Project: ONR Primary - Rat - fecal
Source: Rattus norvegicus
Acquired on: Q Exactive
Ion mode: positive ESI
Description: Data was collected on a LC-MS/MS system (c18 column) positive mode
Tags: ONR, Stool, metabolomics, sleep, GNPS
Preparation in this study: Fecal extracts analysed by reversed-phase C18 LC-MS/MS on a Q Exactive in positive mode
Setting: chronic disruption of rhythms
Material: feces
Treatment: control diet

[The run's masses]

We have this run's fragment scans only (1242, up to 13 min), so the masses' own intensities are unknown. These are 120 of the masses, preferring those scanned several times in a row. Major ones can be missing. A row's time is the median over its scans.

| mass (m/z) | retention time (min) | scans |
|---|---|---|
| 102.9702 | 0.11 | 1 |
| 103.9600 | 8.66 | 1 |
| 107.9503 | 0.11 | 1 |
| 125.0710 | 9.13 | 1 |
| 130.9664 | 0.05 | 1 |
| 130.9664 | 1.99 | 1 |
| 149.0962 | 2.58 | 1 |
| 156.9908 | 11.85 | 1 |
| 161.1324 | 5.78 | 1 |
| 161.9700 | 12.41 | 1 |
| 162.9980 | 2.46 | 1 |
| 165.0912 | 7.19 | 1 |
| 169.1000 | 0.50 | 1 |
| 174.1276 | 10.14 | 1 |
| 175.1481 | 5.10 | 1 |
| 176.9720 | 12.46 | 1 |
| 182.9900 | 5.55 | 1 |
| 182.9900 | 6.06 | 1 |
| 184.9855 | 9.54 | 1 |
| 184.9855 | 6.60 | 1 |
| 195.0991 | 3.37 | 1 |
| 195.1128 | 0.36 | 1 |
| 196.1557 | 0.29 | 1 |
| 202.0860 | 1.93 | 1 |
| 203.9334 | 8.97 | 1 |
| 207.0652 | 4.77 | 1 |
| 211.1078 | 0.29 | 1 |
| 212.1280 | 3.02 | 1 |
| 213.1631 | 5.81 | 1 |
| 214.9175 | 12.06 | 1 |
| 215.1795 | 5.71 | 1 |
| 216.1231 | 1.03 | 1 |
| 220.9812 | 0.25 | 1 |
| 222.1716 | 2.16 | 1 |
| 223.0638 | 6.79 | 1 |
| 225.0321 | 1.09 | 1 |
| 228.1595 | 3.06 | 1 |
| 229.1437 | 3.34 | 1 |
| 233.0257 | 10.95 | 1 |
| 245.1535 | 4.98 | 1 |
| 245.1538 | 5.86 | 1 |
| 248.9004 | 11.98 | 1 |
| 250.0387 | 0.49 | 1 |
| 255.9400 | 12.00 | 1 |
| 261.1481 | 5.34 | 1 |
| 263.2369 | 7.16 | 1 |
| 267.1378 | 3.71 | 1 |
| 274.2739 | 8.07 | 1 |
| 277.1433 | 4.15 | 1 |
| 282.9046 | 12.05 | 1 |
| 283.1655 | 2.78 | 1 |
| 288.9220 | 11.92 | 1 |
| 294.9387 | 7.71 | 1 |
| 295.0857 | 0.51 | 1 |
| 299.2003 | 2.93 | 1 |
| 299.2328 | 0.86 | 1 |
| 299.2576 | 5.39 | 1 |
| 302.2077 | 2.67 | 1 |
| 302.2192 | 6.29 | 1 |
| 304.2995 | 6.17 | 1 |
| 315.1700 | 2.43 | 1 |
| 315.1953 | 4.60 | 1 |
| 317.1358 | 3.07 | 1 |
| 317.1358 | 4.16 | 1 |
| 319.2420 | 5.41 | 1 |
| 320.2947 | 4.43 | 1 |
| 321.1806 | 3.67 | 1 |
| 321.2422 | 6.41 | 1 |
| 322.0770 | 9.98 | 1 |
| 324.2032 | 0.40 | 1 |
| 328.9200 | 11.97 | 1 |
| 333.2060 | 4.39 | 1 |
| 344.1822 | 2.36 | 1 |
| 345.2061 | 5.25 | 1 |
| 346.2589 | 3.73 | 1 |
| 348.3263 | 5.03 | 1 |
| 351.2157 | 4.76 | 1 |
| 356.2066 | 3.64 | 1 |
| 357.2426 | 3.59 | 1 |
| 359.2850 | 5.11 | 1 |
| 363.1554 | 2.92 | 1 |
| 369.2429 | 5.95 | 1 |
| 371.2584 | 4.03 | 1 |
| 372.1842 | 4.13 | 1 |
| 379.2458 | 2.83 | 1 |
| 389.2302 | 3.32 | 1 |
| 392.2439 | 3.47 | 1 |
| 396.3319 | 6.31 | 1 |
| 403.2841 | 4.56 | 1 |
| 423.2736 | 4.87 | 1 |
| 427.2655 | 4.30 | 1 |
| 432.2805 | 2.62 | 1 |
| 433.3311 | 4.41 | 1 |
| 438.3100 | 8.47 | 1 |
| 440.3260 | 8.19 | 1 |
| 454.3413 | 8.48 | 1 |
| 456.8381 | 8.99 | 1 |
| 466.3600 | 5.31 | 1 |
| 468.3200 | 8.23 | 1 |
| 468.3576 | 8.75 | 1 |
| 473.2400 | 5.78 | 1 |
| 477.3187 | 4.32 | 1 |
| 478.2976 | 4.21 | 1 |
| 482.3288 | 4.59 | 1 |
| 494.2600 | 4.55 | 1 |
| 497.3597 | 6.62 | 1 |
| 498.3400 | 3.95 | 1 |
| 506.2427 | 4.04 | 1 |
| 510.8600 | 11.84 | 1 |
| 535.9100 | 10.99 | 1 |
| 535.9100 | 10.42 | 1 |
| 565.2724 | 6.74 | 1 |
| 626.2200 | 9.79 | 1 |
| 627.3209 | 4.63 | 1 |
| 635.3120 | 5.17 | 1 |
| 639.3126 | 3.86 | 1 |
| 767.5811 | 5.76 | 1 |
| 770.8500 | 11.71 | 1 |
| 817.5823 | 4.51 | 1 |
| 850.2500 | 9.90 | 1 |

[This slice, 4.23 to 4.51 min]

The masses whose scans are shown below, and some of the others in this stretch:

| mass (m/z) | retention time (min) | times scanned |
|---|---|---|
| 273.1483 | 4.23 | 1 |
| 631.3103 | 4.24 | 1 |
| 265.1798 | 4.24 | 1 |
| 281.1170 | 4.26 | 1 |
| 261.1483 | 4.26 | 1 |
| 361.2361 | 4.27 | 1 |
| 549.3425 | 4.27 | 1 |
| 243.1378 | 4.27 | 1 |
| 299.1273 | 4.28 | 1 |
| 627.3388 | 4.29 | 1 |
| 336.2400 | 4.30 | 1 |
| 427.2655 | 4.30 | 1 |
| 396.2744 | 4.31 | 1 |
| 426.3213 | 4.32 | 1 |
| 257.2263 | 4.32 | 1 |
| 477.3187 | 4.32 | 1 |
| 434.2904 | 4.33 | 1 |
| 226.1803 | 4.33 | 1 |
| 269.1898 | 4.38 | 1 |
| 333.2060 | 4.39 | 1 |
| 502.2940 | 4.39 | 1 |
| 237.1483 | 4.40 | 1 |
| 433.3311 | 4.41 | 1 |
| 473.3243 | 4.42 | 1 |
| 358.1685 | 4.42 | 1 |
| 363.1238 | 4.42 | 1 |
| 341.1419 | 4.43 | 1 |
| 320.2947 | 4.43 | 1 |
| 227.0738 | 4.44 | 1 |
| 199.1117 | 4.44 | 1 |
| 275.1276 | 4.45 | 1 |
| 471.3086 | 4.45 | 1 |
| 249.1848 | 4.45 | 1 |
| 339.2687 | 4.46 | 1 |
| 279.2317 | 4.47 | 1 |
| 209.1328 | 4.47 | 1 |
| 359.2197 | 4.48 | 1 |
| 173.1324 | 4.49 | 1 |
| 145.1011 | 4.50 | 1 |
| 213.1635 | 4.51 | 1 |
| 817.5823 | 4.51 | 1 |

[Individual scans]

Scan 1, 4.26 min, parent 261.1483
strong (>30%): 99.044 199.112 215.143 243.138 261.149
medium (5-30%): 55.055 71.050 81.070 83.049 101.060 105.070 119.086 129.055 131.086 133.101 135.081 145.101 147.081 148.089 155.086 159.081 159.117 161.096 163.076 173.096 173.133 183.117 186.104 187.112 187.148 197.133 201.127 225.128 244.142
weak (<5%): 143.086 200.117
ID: Ion C16H21O3+, likely [M+H]+ of C16H20O3; structure open. Confidence 0.81.
Chance of each structure:
0.05 CC(O)C=CC1C=CC(=O)C1=CCCCCCC(=O)O as [M+H-H2O]+
0.05 CC=CCC1C=CC(=O)C1=CCC1CCCC(=O)O1 as [M+H]+
0.90 other
Peak assignments:
55.055 C4H7+
71.050 C4H7O+
81.070 C6H9+
83.049 C5H7O+
99.044 C5H7O2+
101.060 C5H9O2+
105.070 C8H9+
119.086 C9H11+
129.055 C6H9O3+
131.086 C10H11+
133.101 C10H13+
135.081 C9H11O+
143.086 C11H11+
145.101 C11H13+
147.081 C10H11O+
155.086 C12H11+
159.081 C11H11O+
159.117 C12H15+
161.096 C11H13O+
163.076 C10H11O2+ loss of C6H10O
173.096 C12H13O+ loss of C4H8O2
173.133 C13H17+ loss of C3H4O3
183.117 C14H15+ loss of C2H6O3
187.112 C13H15O+ loss of C3H6O2
187.148 C14H19+ loss of C2H2O3
197.133 C15H17+ loss of CH2O2 + H2O
199.112 C14H15O+ loss of C2H6O2
201.127 C14H17O+ loss of C2H4O2
215.143 C15H19O+ loss of CH2O2
225.128 C16H17O+ loss of 2 H2O
243.138 C16H19O2+ loss of H2O
261.149 C16H21O3+ precursor

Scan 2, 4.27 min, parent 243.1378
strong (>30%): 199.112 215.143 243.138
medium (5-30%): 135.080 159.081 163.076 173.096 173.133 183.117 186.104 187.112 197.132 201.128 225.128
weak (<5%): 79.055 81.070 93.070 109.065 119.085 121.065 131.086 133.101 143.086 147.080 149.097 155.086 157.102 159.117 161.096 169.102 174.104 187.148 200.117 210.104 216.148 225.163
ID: Elutes with scan 1, and together they fit one molecule, C16H20O3, as [M+H]+ there and [M+H-H2O]+ here. That would make the ion C16H19O2+.
Peak assignments:
79.055 C6H7+
81.070 C6H9+
119.085 C9H11+
121.065 C8H9O+
131.086 C10H11+
135.080 C9H11O+
143.086 C11H11+
147.080 C10H11O+ loss of C6H8O
157.102 C12H13+ loss of C4H6O2
159.081 C11H11O+ loss of C5H8O
159.117 C12H15+ loss of C4H4O2
161.096 C11H13O+ loss of C5H6O
163.076 C10H11O2+ loss of C6H8
173.096 C12H13O+ loss of C4H6O
173.133 C13H17+ loss of C3H2O2
183.117 C14H15+ loss of C2H4O2
186.104 C13H14O+•
187.112 C13H15O+ loss of C3H4O
197.132 C15H17+ loss of CH2O2
199.112 C14H15O+ loss of C2H4O
201.128 C14H17O+ loss of C2H2O
215.143 C15H19O+ loss of CO
225.128 C16H17O+ loss of H2O
243.138 C16H19O2+ precursor

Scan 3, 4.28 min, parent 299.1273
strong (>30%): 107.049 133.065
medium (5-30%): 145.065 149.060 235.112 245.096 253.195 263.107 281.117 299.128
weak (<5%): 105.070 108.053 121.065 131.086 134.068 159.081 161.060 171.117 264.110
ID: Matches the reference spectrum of Enterolactone. Formula C18H18O4, ion [M+H]+, structure O=C1OCC(Cc2cccc(O)c2)C1Cc1cccc(O)c1. Belongs to Lignans, neolignans and related compounds / Furanoid lignans.
Peak assignments:
105.070 C8H9+
107.049 C7H7O+
121.065 C8H9O+
133.065 C9H9O+
145.065 C10H9O+
149.060 C9H9O2+
159.081 C11H11O+
161.060 C10H9O2+
235.112 C17H15O+ loss of CH2O2 + H2O
245.096 C18H13O+ loss of 3 H2O
263.107 C18H15O2+ loss of 2 H2O
281.117 C18H17O3+ loss of H2O
299.128 C18H19O4+ precursor

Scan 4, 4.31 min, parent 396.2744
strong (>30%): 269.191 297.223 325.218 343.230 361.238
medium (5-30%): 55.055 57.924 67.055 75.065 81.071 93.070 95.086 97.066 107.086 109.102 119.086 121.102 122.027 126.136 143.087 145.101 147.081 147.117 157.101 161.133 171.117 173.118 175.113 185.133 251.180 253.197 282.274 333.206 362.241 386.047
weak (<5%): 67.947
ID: Ion C22H38NO5+, likely [M+NH4]+ of C22H34O5; structure open. Confidence 0.94. Likely class: Steroids and steroid derivatives.
Peak assignments:
55.055 C4H7+
67.055 C5H7+
81.071 C6H9+
93.070 C7H9+
95.086 C7H11+
97.066 C6H9O+
107.086 C8H11+
109.102 C8H13+
119.086 C9H11+
121.102 C9H13+
143.087 C11H11+
145.101 C11H13+
147.081 C10H11O+
147.117 C11H15+
157.101 C12H13+
161.133 C12H17+
171.117 C13H15+
173.118 C9H17O3+
175.113 C12H15O+
185.133 C14H17+
251.180 C19H23+
269.191 C19H25O+
297.223 C21H29O+
325.218 C22H29O2+
333.206 C20H29O4+
361.238 C22H33O4+ loss of H2O + NH3

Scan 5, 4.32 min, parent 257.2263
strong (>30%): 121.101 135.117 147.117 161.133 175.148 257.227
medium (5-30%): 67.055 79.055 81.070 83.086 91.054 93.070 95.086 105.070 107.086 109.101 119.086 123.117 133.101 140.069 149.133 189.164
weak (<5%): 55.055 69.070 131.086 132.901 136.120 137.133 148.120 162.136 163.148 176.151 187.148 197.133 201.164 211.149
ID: Ion formula C19H29+; adduct and structure open. Confidence 1.00. Likely class: Steroids and steroid derivatives.
Chance of each structure:
0.08 Androstane-3,17-diol, CC12CCC3C(CCC4CC(O)CCC43C)C1CCC2O as [M+H-2H2O]+
0.08 CC12CCCC1C1CC=C3CC(O)CCC3(C)C1CC2 as [M+H-H2O]+
0.08 CC12CCCC=C1CCC1C2CCC2(C)C(O)CCC12 as [M+H-H2O]+
0.76 other
Peak assignments:
55.055 C4H7+
67.055 C5H7+
69.070 C5H9+
79.055 C6H7+
81.070 C6H9+
83.086 C6H11+
91.054 C7H7+
93.070 C7H9+
95.086 C7H11+
105.070 C8H9+
107.086 C8H11+
109.101 C8H13+
119.086 C9H11+
121.101 C9H13+
123.117 C9H15+
133.101 C10H13+
135.117 C10H15+
137.133 C10H17+
147.117 C11H15+
149.133 C11H17+
161.133 C12H17+ loss of C7H12
163.148 C12H19+ loss of C7H10
175.148 C13H19+ loss of C6H10
187.148 C14H19+ loss of C5H10
189.164 C14H21+ loss of C5H8
201.164 C15H21+ loss of C4H8
257.227 C19H29+ precursor

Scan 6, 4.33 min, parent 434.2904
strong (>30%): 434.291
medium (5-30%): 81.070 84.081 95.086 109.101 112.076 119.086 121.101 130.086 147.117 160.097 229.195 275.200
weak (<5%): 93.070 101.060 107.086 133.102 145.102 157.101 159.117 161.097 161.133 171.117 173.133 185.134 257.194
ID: Ion formula C25H40NO5+; adduct and structure open. Confidence 0.99.
Peak assignments:
81.070 C6H9+
84.081 C5H10N+
93.070 C7H9+
95.086 C7H11+
101.060 C5H9O2+
107.086 C8H11+
109.101 C8H13+
112.076 C6H10NO+
119.086 C9H11+
121.101 C9H13+
130.086 C6H12NO2+
133.102 C10H13+
145.102 C11H13+
147.117 C11H15+
157.101 C12H13+
159.117 C12H15+
160.097 C7H14NO3+
161.097 C11H13O+
161.133 C12H17+
171.117 C13H15+
173.133 C13H17+
229.195 C17H25+
275.200 C18H27O2+
434.291 C25H40NO5+ precursor

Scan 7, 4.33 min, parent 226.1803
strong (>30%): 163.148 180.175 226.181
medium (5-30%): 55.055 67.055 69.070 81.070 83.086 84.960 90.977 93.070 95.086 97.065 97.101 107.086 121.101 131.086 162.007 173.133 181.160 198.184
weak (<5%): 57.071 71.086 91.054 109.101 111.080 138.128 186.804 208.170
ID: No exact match. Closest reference: FA 13:1;O2 ([M+H-H2O]+ 227.1642), shifted by -0.9840 (+HN -O). That gives C13H24NO2+. Likely change: O replaced by NH (such as acid to amide). Treat the relationship as a lead only.
Peak assignments:
55.055 C4H7+
57.071 C4H9+
67.055 C5H7+
69.070 C5H9+
71.086 C5H11+
81.070 C6H9+
83.086 C6H11+
93.070 C7H9+
95.086 C7H11+
97.065 C6H9O+
97.101 C7H13+
107.086 C8H11+
109.101 C8H13+
111.080 C7H11O+
121.101 C9H13+
138.128 C9H16N+ loss of C4H8O2
163.148 C12H19+ loss of CH5NO2
180.175 C12H22N+ loss of CH2O2
181.160 C12H21O+ loss of CH3NO
226.181 C13H24NO2+ precursor

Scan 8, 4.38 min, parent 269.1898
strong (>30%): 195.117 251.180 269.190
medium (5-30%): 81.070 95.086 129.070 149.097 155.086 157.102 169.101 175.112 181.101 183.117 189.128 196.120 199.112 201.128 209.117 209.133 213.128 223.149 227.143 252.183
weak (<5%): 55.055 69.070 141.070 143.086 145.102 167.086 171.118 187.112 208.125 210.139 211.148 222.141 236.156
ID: Ion formula C19H25O+; adduct and structure open. Confidence 1.00.
Peak assignments:
69.070 C5H9+
81.070 C6H9+
95.086 C7H11+
129.070 C10H9+
141.070 C11H9+
143.086 C11H11+
145.102 C11H13+
149.097 C10H13O+
155.086 C12H11+
157.102 C12H13+
167.086 C13H11+
169.101 C13H13+
171.118 C13H15+ loss of C6H10O
175.112 C12H15O+ loss of C7H10
181.101 C14H13+ loss of C5H12O
183.117 C14H15+ loss of C5H10O
187.112 C13H15O+ loss of C6H10
189.128 C13H17O+ loss of C6H8
195.117 C15H15+ loss of C4H10O
199.112 C14H15O+ loss of C5H10
201.128 C14H17O+ loss of C5H8
209.133 C16H17+ loss of C3H8O
213.128 C15H17O+ loss of C4H8
223.149 C17H19+ loss of C2H6O
227.143 C16H19O+ loss of C3H6
251.180 C19H23+ loss of H2O
269.190 C19H25O+ precursor

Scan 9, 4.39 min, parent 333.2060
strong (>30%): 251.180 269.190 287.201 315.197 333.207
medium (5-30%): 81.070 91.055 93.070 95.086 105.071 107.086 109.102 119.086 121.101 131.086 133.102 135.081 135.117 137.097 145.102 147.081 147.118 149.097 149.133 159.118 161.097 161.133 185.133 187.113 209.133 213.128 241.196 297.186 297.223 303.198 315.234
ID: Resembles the [M+H-H2O]+ spectrum of 12,15-dihydroxy-7-methyl-8-oxabicyclo[11.3.0]hexadeca-2,10-dien-9-one (CC1CCCC=CC2CC(O)CC2C(O)C=CC(=O)O1, m/z 263.1642); the precursor differs by +C4H6O. That gives C20H29O4+. Treat the relationship as a lead only.
Peak assignments:
81.070 C6H9+
91.055 C7H7+
93.070 C7H9+
95.086 C7H11+
105.071 C8H9+
107.086 C8H11+
109.102 C8H13+
119.086 C9H11+
121.101 C9H13+
131.086 C10H11+
133.102 C10H13+
135.117 C10H15+
137.097 C9H13O+
145.102 C11H13+
147.081 C10H11O+
147.118 C11H15+
149.097 C10H13O+
149.133 C11H17+
161.097 C11H13O+
161.133 C12H17+
185.133 C14H17+
187.113 C13H15O+
213.128 C15H17O+
269.190 C19H25O+ loss of CH2O2 + H2O
287.201 C19H27O2+ loss of CH2O2
297.186 C20H25O2+ loss of 2 H2O
315.197 C20H27O3+ loss of H2O
333.207 C20H29O4+ precursor

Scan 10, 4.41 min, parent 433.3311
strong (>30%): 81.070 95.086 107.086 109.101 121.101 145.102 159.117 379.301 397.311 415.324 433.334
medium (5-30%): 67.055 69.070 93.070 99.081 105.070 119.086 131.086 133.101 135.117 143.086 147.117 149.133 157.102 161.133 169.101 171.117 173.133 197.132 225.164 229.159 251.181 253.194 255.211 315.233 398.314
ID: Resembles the [M+H]+ spectrum of cholestan-6-oxo-3,5-diol (LMST01010126) (CC(C)CCCC(C)C1CCC2C3CC(=O)C4(O)CC(O)CCC4(C)C3CCC12C, m/z 419.3520); the precursor differs by +O -H2. That gives C27H44O4 ([M+H]+). The formula is firmer than the structure.
Peak assignments:
69.070 C5H9+
81.070 C6H9+
93.070 C7H9+
95.086 C7H11+
99.081 C6H11O+
105.070 C8H9+
107.086 C8H11+
109.101 C8H13+
119.086 C9H11+
121.101 C9H13+
131.086 C10H11+
133.101 C10H13+
135.117 C10H15+
143.086 C11H11+
145.102 C11H13+
147.117 C11H15+
149.133 C11H17+
157.102 C12H13+
159.117 C12H15+
161.133 C12H17+
171.117 C13H15+
173.133 C13H17+
197.132 C15H17+
379.301 C27H39O+ loss of 3 H2O
397.311 C27H41O2+ loss of 2 H2O
433.334 C27H45O4+ precursor

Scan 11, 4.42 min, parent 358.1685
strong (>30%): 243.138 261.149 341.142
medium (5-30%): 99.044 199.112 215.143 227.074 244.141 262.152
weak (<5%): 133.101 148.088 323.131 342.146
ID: Ion C17H28NO5S+, likely [M+NH4]+ of C17H24O5S; structure open. Confidence 0.97.
Peak assignments:
99.044 C5H7O2+
199.112 C14H15O+
215.143 C15H19O+
227.074 C11H15O3S+
243.138 C16H19O2+
261.149 C16H21O3+
341.142 C17H25O5S+ loss of NH3

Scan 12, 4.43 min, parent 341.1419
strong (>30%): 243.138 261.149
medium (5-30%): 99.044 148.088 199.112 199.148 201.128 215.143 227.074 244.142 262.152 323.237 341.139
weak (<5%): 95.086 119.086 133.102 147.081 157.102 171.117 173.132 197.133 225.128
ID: Comes out with scan 11, and together they fit one molecule, C17H24O5S, as [M+NH4]+ there and [M+H]+ here. So this ion is probably C17H25O5S+.
Peak assignments:
99.044 C5H7O2+
119.086 C9H11+
133.102 C10H13+
199.112 C14H15O+
199.148 C15H19+
201.128 C14H17O+
215.143 C15H19O+
227.074 C11H15O3S+
243.138 C16H19O2+
261.149 C16H21O3+ loss of CH4O2S
341.139 C17H25O5S+ precursor

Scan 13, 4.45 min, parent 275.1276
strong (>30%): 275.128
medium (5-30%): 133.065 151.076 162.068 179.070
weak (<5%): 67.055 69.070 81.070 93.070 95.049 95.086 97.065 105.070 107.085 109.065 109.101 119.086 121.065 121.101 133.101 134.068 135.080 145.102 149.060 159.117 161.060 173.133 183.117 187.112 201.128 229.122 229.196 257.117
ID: Ion formula C16H19O4+; adduct and structure open. Confidence 1.00.
Peak assignments:
67.055 C5H7+
69.070 C5H9+
81.070 C6H9+
93.070 C7H9+
95.049 C6H7O+
95.086 C7H11+
97.065 C6H9O+
105.070 C8H9+
107.085 C8H11+
109.065 C7H9O+
109.101 C8H13+
119.086 C9H11+
121.065 C8H9O+
121.101 C9H13+
133.065 C9H9O+
133.101 C10H13+
135.080 C9H11O+
145.102 C11H13+
149.060 C9H9O2+
151.076 C9H11O2+
159.117 C12H15+
161.060 C10H9O2+
162.068 C10H10O2+•
173.133 C13H17+
179.070 C10H11O3+ loss of C6H8O
183.117 C14H15+ loss of C2H4O4
187.112 C13H15O+ loss of C3H4O3
201.128 C14H17O+ loss of C2H2O3
229.122 C15H17O2+ loss of CH2O2
257.117 C16H17O3+ loss of H2O
275.128 C16H19O4+ precursor

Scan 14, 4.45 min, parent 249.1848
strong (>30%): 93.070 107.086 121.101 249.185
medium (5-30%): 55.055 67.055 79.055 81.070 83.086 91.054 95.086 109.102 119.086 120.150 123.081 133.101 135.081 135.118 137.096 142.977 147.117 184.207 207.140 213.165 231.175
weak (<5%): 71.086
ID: Ion formula C16H25O2+; adduct and structure open. Confidence 1.00.
Peak assignments:
55.055 C4H7+
67.055 C5H7+
71.086 C5H11+
79.055 C6H7+
81.070 C6H9+
83.086 C6H11+
91.054 C7H7+
93.070 C7H9+
95.086 C7H11+
107.086 C8H11+
109.102 C8H13+
119.086 C9H11+
121.101 C9H13+
123.081 C8H11O+
133.101 C10H13+
135.081 C9H11O+
135.118 C10H15+
137.096 C9H13O+
147.117 C11H15+
213.165 C16H21+ loss of 2 H2O
231.175 C16H23O+ loss of H2O
249.185 C16H25O2+ precursor

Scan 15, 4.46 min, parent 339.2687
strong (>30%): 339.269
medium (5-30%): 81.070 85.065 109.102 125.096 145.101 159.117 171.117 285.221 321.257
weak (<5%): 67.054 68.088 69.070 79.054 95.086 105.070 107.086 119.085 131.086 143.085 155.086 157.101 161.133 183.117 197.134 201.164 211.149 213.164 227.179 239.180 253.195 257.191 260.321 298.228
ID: Best ion formula, uncertain: C24H35O+. Confidence 0.79.
Chance of each structure for C24H38O3 [M+H-2H2O]+:
0.09 CC(CCC=O)C1CCC2C3C(O)CC4CC(=O)CCC4(C)C3CCC12C (in silico)
0.07 CC12CCC(O)CC1=CC(O)C1C2CCC2(C)C(C3CCCCO3)CCC12
0.05 CC(CCC=O)C1CCC2=C3CCC4CC(O)CCC4(C)C3CC(O)C21C (in silico)
0.79 other
Peak assignments:
67.054 C5H7+
69.070 C5H9+
79.054 C6H7+
81.070 C6H9+
85.065 C5H9O+
95.086 C7H11+
105.070 C8H9+
107.086 C8H11+
109.102 C8H13+
119.085 C9H11+
125.096 C8H13O+
131.086 C10H11+
143.085 C11H11+
145.101 C11H13+
155.086 C12H11+
157.101 C12H13+
159.117 C12H15+
161.133 C12H17+
171.117 C13H15+
183.117 C14H15+
201.164 C15H21+
211.149 C16H19+
213.164 C16H21+
227.179 C17H23+
239.180 C18H23+
253.195 C19H25+ loss of C5H10O
257.191 C18H25O+ loss of C6H10
285.221 C20H29O+ loss of C4H6
321.257 C24H33+ loss of H2O
339.269 C24H35O+ precursor

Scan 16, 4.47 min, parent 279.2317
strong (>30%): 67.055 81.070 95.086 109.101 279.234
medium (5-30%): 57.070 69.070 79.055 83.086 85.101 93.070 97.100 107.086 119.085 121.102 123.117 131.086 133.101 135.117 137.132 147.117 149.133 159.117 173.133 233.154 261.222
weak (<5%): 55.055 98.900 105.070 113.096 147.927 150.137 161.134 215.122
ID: Ion formula C18H31O2+; adduct and structure open. Confidence 1.00. Likely class: Fatty Acyls.
Peak assignments:
55.055 C4H7+
57.070 C4H9+
67.055 C5H7+
69.070 C5H9+
79.055 C6H7+
81.070 C6H9+
83.086 C6H11+
85.101 C6H13+
93.070 C7H9+
95.086 C7H11+
97.100 C7H13+
105.070 C8H9+
107.086 C8H11+
109.101 C8H13+
113.096 C7H13O+
119.085 C9H11+
121.102 C9H13+
123.117 C9H15+
131.086 C10H11+
133.101 C10H13+
135.117 C10H15+
137.132 C10H17+
147.117 C11H15+
149.133 C11H17+
261.222 C18H29O+ loss of H2O
279.234 C18H31O2+ precursor

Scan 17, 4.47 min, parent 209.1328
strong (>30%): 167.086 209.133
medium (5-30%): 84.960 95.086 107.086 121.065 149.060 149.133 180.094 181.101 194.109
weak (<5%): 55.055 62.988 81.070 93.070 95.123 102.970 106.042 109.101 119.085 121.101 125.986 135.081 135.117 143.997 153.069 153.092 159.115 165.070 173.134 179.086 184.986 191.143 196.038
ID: Ion formula C16H17+; adduct and structure open. Confidence 0.92.
Chance of each structure for C16H18O [M+H-H2O]+:
0.19 2-(4-phenylphenyl)butan-2-ol, CCC(C)(O)c1ccc(-c2ccccc2)cc1
0.03 2-(2-phenylphenyl)butan-2-ol, CCC(C)(O)c1ccccc1-c1ccccc1
0.78 other
Peak assignments:
55.055 C4H7+
81.070 C6H9+
93.070 C7H9+
95.086 C7H11+
107.086 C8H11+
109.101 C8H13+
119.085 C9H11+ loss of C7H6
121.101 C9H13+ loss of C7H4
165.070 C13H9+ loss of C3H8
167.086 C13H11+ loss of C3H6
179.086 C14H11+ loss of C2H6
180.094 C14H12+•
181.101 C14H13+ loss of C2H4
194.109 C15H14+•
209.133 C16H17+ precursor

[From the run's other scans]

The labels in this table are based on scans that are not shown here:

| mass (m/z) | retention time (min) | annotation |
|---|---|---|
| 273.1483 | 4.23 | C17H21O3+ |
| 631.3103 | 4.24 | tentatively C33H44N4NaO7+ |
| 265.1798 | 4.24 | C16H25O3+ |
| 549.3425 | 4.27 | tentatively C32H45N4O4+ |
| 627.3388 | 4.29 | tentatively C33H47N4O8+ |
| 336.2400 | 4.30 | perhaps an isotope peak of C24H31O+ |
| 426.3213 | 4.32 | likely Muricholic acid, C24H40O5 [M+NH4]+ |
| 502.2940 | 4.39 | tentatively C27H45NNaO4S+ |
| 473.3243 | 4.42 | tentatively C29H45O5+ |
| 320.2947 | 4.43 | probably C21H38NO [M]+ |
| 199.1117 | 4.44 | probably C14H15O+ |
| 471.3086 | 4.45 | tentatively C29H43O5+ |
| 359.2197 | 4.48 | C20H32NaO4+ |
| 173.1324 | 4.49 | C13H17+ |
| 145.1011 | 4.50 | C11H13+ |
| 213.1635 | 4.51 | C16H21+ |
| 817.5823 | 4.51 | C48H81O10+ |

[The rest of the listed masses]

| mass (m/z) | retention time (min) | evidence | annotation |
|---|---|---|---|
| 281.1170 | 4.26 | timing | probably [M+H-H2O]+ of the molecule that gives 299.1273 (putatively Enterolactone) |
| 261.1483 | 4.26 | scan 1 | probably C16H20O3 [M+H]+ |
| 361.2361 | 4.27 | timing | probably [M+H-H2O]+ of the molecule that gives 396.2744 (C22H34O5) |
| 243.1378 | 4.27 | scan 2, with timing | probably [M+H-H2O]+ of the molecule that gives 261.1483 (C16H20O3) |
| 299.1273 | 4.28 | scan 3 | putatively Enterolactone, C18H18O4 [M+H]+ |
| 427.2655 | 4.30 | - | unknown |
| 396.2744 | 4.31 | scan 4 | probably C22H34O5 [M+NH4]+ |
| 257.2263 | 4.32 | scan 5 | C19H29+ |
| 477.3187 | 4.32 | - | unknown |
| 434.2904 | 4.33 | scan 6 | C25H40NO5+ |
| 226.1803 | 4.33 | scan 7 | C13H24NO2+ |
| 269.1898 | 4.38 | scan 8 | C19H25O+ |
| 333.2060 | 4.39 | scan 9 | C20H29O4+ |
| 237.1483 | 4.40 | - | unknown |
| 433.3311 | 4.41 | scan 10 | probably C27H44O4 [M+H]+ |
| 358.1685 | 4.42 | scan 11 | probably C17H24O5S [M+NH4]+ |
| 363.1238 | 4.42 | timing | probably [M+Na]+ of the molecule that gives 358.1685 (C17H24O5S) |
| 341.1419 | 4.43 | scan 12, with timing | probably [M+H]+ of the molecule that gives 358.1685 (C17H24O5S) |
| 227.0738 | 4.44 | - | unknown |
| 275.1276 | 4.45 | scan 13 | C16H19O4+ |
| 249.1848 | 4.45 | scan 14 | C16H25O2+ |
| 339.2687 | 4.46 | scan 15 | tentatively C24H35O+ |
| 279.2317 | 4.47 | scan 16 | C18H31O2+ |
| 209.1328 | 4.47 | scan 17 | C16H17+ |

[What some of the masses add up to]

- At 4.26 min, 2 masses probably come from one molecule, C16H20O3: 261.1483 [M+H]+ and 243.1378 [M+H-H2O]+.
- At 4.28 min, 2 masses probably come from one molecule, putatively Enterolactone (C18H18O4): 299.1273 [M+H]+ and 281.1170 [M+H-H2O]+.
- At 4.31 min, 2 masses probably come from one molecule, C22H34O5: 396.2744 [M+NH4]+ and 361.2361 [M+H-H2O]+.
- At 4.42 min, 3 masses probably come from one molecule, C17H24O5S: 358.1685 [M+NH4]+, 341.1419 [M+H]+ and 363.1238 [M+Na]+.